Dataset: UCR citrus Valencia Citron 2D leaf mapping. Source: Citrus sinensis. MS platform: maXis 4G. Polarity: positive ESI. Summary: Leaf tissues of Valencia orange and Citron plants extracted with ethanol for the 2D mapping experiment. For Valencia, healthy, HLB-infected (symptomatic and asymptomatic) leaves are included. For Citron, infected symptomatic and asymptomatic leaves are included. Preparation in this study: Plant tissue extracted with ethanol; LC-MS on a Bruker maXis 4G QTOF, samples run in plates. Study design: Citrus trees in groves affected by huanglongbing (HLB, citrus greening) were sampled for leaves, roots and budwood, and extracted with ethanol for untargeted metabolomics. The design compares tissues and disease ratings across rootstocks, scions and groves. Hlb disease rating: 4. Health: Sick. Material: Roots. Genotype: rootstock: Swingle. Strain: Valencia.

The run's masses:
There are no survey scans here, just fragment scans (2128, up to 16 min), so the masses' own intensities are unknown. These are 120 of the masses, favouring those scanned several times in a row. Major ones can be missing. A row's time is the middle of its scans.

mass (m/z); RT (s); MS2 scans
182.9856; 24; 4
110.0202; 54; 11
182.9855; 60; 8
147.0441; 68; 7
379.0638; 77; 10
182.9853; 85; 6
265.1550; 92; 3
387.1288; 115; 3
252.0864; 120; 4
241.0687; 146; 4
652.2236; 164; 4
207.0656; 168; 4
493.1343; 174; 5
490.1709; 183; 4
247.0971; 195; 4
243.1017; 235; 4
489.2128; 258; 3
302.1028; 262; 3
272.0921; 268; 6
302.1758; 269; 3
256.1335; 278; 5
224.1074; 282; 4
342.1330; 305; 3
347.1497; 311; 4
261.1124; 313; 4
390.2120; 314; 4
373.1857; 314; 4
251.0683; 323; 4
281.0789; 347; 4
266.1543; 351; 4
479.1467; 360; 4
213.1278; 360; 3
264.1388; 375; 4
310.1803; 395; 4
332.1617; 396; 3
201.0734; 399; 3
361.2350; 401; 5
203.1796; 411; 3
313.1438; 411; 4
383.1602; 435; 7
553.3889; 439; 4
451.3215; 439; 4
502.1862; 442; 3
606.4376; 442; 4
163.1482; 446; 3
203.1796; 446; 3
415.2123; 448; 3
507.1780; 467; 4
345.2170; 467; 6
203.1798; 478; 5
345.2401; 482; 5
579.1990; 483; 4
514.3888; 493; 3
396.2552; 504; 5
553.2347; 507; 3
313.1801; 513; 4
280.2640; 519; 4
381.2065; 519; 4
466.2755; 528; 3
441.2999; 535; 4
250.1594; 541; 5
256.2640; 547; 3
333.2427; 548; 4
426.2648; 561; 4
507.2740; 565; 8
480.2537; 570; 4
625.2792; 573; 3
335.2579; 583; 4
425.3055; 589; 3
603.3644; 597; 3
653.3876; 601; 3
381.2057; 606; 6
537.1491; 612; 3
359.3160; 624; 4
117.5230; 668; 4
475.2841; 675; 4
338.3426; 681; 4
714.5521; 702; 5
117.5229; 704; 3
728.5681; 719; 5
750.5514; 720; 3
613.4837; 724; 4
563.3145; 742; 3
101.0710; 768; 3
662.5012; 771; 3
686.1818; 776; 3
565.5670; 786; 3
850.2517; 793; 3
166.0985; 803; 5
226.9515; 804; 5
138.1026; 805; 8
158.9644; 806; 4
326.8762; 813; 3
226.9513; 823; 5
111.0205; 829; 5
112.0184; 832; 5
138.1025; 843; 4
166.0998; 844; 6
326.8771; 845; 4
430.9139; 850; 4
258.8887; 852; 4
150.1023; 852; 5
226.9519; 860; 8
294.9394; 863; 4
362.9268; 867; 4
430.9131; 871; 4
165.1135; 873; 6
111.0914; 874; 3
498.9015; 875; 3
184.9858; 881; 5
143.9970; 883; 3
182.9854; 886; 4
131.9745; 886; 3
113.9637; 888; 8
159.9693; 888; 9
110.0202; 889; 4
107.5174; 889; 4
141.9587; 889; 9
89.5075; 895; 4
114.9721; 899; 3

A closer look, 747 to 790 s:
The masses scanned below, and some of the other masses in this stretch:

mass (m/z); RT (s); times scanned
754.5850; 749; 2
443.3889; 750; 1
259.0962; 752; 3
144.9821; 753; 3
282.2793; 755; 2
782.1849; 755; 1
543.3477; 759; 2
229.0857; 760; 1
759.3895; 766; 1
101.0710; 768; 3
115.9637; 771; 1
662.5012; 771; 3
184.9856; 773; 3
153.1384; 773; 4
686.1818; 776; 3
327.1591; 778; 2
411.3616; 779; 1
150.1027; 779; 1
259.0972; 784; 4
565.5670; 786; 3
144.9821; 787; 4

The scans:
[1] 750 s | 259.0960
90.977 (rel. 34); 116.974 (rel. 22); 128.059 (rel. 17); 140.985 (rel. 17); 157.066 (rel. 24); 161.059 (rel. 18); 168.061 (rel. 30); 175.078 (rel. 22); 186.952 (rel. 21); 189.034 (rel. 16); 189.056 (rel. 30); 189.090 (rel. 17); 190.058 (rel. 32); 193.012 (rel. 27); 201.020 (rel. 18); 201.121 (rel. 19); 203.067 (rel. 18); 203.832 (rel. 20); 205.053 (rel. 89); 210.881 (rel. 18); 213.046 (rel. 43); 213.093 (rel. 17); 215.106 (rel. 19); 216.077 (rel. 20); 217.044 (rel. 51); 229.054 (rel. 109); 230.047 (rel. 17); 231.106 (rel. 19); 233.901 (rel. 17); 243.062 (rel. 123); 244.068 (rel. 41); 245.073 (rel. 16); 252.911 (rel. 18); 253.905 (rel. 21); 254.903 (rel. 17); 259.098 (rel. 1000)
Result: The ion is C15H15O4+. A better scan would help confirm this.

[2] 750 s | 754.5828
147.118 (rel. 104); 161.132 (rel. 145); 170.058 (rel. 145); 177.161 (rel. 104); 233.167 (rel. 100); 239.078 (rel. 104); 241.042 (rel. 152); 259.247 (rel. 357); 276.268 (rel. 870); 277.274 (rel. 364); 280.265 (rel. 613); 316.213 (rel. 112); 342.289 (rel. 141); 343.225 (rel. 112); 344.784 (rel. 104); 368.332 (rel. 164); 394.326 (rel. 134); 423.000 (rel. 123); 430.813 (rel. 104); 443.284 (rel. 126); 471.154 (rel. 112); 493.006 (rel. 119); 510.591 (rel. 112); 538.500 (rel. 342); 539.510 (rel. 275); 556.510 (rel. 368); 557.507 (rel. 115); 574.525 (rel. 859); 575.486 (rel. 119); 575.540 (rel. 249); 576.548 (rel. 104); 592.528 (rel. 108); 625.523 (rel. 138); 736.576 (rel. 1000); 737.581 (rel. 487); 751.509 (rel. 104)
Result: Probably HexCer 37:3;O3, C43H79NO9, as [M+H]+. Confidence 0.75.
Fragment ions:
161.132 C12H17+
170.058 C8H10O4+•
239.078 C11H13NO5+•
276.268 C19H34N+
280.265 C18H34NO+
316.213 C16H30NO5+
368.332 C26H42N+
556.510 C37H66NO2+
557.507 C41H65+
575.486 C40H63O2+
575.540 C38H71O3+
592.528 C37H70NO4+
736.576 C43H78NO8+ (H2O lost)

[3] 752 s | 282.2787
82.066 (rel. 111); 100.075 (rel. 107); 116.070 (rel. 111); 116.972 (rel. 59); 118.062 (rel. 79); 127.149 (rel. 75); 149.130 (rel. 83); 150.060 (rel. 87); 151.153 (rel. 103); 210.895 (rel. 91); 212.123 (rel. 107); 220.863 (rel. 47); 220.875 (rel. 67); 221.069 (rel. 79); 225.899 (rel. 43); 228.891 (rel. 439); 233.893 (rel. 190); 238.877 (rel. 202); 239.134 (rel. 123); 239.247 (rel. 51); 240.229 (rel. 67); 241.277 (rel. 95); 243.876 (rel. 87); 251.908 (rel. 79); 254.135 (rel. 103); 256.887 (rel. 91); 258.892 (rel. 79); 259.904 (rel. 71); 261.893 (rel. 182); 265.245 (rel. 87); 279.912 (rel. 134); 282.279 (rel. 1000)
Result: Ion formula probably C18H36NO+. A better scan would help confirm this. Much of the strong signal is not assigned to this ion.

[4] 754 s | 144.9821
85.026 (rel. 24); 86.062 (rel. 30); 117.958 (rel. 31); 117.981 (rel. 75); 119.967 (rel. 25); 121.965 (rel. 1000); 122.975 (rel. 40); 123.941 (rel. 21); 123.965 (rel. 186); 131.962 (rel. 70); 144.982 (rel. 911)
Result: Reads as inorganic or metal-containing ion. Confidence 0.80.

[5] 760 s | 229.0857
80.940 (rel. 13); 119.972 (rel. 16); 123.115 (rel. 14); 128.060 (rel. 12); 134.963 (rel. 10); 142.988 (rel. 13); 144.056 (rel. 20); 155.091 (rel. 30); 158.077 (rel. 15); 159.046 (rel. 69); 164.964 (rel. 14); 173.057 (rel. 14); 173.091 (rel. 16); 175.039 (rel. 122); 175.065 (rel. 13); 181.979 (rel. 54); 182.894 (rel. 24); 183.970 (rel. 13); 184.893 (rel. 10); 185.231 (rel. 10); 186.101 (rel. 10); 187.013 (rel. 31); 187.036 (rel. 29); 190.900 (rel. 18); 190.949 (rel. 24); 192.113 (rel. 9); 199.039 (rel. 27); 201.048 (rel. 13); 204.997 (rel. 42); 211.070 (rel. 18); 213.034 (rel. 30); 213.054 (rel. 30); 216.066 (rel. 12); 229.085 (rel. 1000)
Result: Ion formula probably C14H13O3+.

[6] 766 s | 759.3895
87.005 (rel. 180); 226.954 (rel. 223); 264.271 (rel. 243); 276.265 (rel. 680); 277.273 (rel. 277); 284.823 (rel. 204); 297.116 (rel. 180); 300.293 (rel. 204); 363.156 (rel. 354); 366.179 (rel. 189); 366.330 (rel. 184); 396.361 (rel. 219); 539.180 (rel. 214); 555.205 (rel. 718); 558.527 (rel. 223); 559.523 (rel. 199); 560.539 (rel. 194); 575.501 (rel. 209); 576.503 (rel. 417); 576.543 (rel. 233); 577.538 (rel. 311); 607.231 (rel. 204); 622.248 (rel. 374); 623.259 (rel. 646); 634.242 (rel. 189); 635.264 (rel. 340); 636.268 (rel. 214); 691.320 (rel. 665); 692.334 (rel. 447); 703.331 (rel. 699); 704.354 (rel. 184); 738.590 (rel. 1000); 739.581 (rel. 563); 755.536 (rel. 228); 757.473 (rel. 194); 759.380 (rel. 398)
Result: The ion is C48H55O8+. A better scan would help confirm this. Much of the strong signal is not assigned to this ion.

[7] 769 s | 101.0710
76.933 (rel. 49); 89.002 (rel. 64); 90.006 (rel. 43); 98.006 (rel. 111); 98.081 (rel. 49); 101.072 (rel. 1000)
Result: Likely formula C4H8N2O ([M+H]+, ion C4H9N2O+).

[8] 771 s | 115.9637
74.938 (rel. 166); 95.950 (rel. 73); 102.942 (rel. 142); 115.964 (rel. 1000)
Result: Reads as inorganic or metal-containing ion. A better scan would help confirm this. Confidence 0.78.

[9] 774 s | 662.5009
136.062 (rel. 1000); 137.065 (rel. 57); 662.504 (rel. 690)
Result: Ion formula probably C40H64N5O3+. A better scan would help confirm this. Confidence 0.74.
Fragment ions:
136.062 C5H6N5+
662.504 precursor

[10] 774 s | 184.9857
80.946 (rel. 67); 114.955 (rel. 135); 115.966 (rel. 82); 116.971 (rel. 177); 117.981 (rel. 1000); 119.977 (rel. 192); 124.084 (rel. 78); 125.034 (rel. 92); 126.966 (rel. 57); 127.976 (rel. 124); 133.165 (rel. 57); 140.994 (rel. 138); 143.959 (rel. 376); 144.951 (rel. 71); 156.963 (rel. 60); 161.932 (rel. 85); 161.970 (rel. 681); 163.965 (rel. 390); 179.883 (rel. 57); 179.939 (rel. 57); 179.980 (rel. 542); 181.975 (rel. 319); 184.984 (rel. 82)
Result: Reads as inorganic or metal-containing ion. Confidence 0.80.

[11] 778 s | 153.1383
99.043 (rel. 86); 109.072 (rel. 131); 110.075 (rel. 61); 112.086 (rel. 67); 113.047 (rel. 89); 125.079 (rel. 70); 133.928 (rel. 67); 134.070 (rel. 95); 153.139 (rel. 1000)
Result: Ion formula probably C9H17N2+. A better scan would help confirm this.

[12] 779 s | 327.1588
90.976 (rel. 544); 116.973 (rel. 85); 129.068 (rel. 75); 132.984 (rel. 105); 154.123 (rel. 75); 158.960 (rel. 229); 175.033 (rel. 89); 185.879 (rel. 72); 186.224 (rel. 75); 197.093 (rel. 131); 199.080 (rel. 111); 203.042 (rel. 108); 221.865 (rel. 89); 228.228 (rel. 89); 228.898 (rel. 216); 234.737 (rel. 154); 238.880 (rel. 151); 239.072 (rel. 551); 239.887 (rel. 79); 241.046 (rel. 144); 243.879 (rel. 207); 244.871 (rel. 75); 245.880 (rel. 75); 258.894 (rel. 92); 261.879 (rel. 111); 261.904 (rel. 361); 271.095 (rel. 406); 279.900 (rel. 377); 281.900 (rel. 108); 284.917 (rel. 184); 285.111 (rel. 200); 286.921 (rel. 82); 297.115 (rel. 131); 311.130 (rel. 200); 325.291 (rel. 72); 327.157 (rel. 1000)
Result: Precursor loses C4H8 to 271.095. By mass alone: 154.123 C9H16NO+. Formula: undetermined. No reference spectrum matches.

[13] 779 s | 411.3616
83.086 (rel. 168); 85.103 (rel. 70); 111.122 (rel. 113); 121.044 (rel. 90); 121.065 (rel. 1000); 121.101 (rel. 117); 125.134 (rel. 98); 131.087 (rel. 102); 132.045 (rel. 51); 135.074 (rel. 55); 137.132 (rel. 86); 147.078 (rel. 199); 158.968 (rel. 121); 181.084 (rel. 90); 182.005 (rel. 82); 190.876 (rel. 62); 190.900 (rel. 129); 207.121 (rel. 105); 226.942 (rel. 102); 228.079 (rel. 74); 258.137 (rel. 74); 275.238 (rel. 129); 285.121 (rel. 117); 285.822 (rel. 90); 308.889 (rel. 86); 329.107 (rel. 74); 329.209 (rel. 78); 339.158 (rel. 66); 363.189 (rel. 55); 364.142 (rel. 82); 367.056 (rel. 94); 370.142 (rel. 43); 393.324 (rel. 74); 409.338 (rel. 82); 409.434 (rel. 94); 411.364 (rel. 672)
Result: Ion formula probably C29H47O+. A better scan would help confirm this. Confidence 0.72.
Fragment ions:
83.086 C6H11+
121.065 C8H9O+
121.101 C9H13+
131.087 C10H11+
137.132 C10H17+
275.238 C19H31O+
411.364 precursor

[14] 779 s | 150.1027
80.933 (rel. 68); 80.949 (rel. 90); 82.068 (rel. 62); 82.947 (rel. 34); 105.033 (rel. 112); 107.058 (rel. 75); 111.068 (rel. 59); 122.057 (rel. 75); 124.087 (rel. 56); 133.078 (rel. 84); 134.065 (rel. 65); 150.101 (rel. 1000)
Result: Likely formula C8H11N3 ([M+H]+, ion C8H12N3+).

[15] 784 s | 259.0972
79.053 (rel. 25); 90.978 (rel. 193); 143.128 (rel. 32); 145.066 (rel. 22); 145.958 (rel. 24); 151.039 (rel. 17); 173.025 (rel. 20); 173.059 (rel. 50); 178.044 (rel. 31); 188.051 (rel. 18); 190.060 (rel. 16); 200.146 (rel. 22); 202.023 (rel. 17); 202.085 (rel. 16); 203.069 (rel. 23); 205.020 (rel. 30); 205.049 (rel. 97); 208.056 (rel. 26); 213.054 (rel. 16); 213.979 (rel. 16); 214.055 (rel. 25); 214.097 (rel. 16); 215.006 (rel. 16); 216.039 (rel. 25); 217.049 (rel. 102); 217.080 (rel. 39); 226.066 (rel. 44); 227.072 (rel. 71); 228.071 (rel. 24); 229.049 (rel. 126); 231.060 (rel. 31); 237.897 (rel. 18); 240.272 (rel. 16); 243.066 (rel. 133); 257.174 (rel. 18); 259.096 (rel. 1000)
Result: The ion is C15H15O4+.

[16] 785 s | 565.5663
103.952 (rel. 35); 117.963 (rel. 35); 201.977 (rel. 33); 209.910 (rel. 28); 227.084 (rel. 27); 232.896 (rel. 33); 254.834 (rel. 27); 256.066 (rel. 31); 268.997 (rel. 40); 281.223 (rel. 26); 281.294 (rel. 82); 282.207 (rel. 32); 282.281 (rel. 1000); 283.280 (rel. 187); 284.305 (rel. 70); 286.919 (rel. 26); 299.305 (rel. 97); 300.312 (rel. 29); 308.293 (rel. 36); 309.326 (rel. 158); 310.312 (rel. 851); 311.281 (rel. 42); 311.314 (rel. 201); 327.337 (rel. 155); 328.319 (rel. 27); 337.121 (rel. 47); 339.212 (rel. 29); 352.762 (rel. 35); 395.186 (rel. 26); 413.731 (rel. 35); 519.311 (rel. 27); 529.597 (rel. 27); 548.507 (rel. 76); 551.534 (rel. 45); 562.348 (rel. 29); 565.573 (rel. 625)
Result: Ranked ion formulas (unconfirmed): C36H73N2O2+ 0.24. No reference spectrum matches.

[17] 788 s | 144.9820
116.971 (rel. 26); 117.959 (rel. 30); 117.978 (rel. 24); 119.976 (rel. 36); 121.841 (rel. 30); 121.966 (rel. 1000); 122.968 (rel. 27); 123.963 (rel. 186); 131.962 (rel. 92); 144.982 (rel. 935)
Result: Reads as inorganic or metal-containing ion. Confidence 0.80.

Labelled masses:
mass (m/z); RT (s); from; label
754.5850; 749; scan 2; likely HexCer 37:3;O3, C43H79NO9 [M+H]+
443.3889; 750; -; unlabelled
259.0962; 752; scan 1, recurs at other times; probably C15H15O4+ (perhaps background, or a peak's tail)
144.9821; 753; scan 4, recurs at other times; probably an inorganic or metal-containing ion (perhaps background, or a peak's tail)
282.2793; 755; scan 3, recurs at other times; tentatively C18H36NO+ (the spectrum may be mixed) (perhaps background, or a peak's tail)
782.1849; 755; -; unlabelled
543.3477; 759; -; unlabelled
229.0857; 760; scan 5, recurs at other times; tentatively C14H13O3+ (perhaps background, or a peak's tail)
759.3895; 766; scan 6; probably C48H55O8+ (the spectrum may be mixed)
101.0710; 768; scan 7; probably C4H8N2O [M+H]+
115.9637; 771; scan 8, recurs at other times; probably an inorganic or metal-containing ion (perhaps background, or a peak's tail)
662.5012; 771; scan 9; tentatively C40H64N5O3+
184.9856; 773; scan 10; probably an inorganic or metal-containing ion
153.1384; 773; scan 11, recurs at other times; tentatively C9H17N2+ (perhaps background, or a peak's tail)
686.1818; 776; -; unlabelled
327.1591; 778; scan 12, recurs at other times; unlabelled (perhaps background, or a peak's tail)
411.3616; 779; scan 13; tentatively C29H47O+
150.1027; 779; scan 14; probably C8H11N3 [M+H]+
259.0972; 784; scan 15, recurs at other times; probably C15H15O4+ (perhaps background, or a peak's tail)
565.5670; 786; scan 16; unlabelled
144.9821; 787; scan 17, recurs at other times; probably an inorganic or metal-containing ion (perhaps background, or a peak's tail)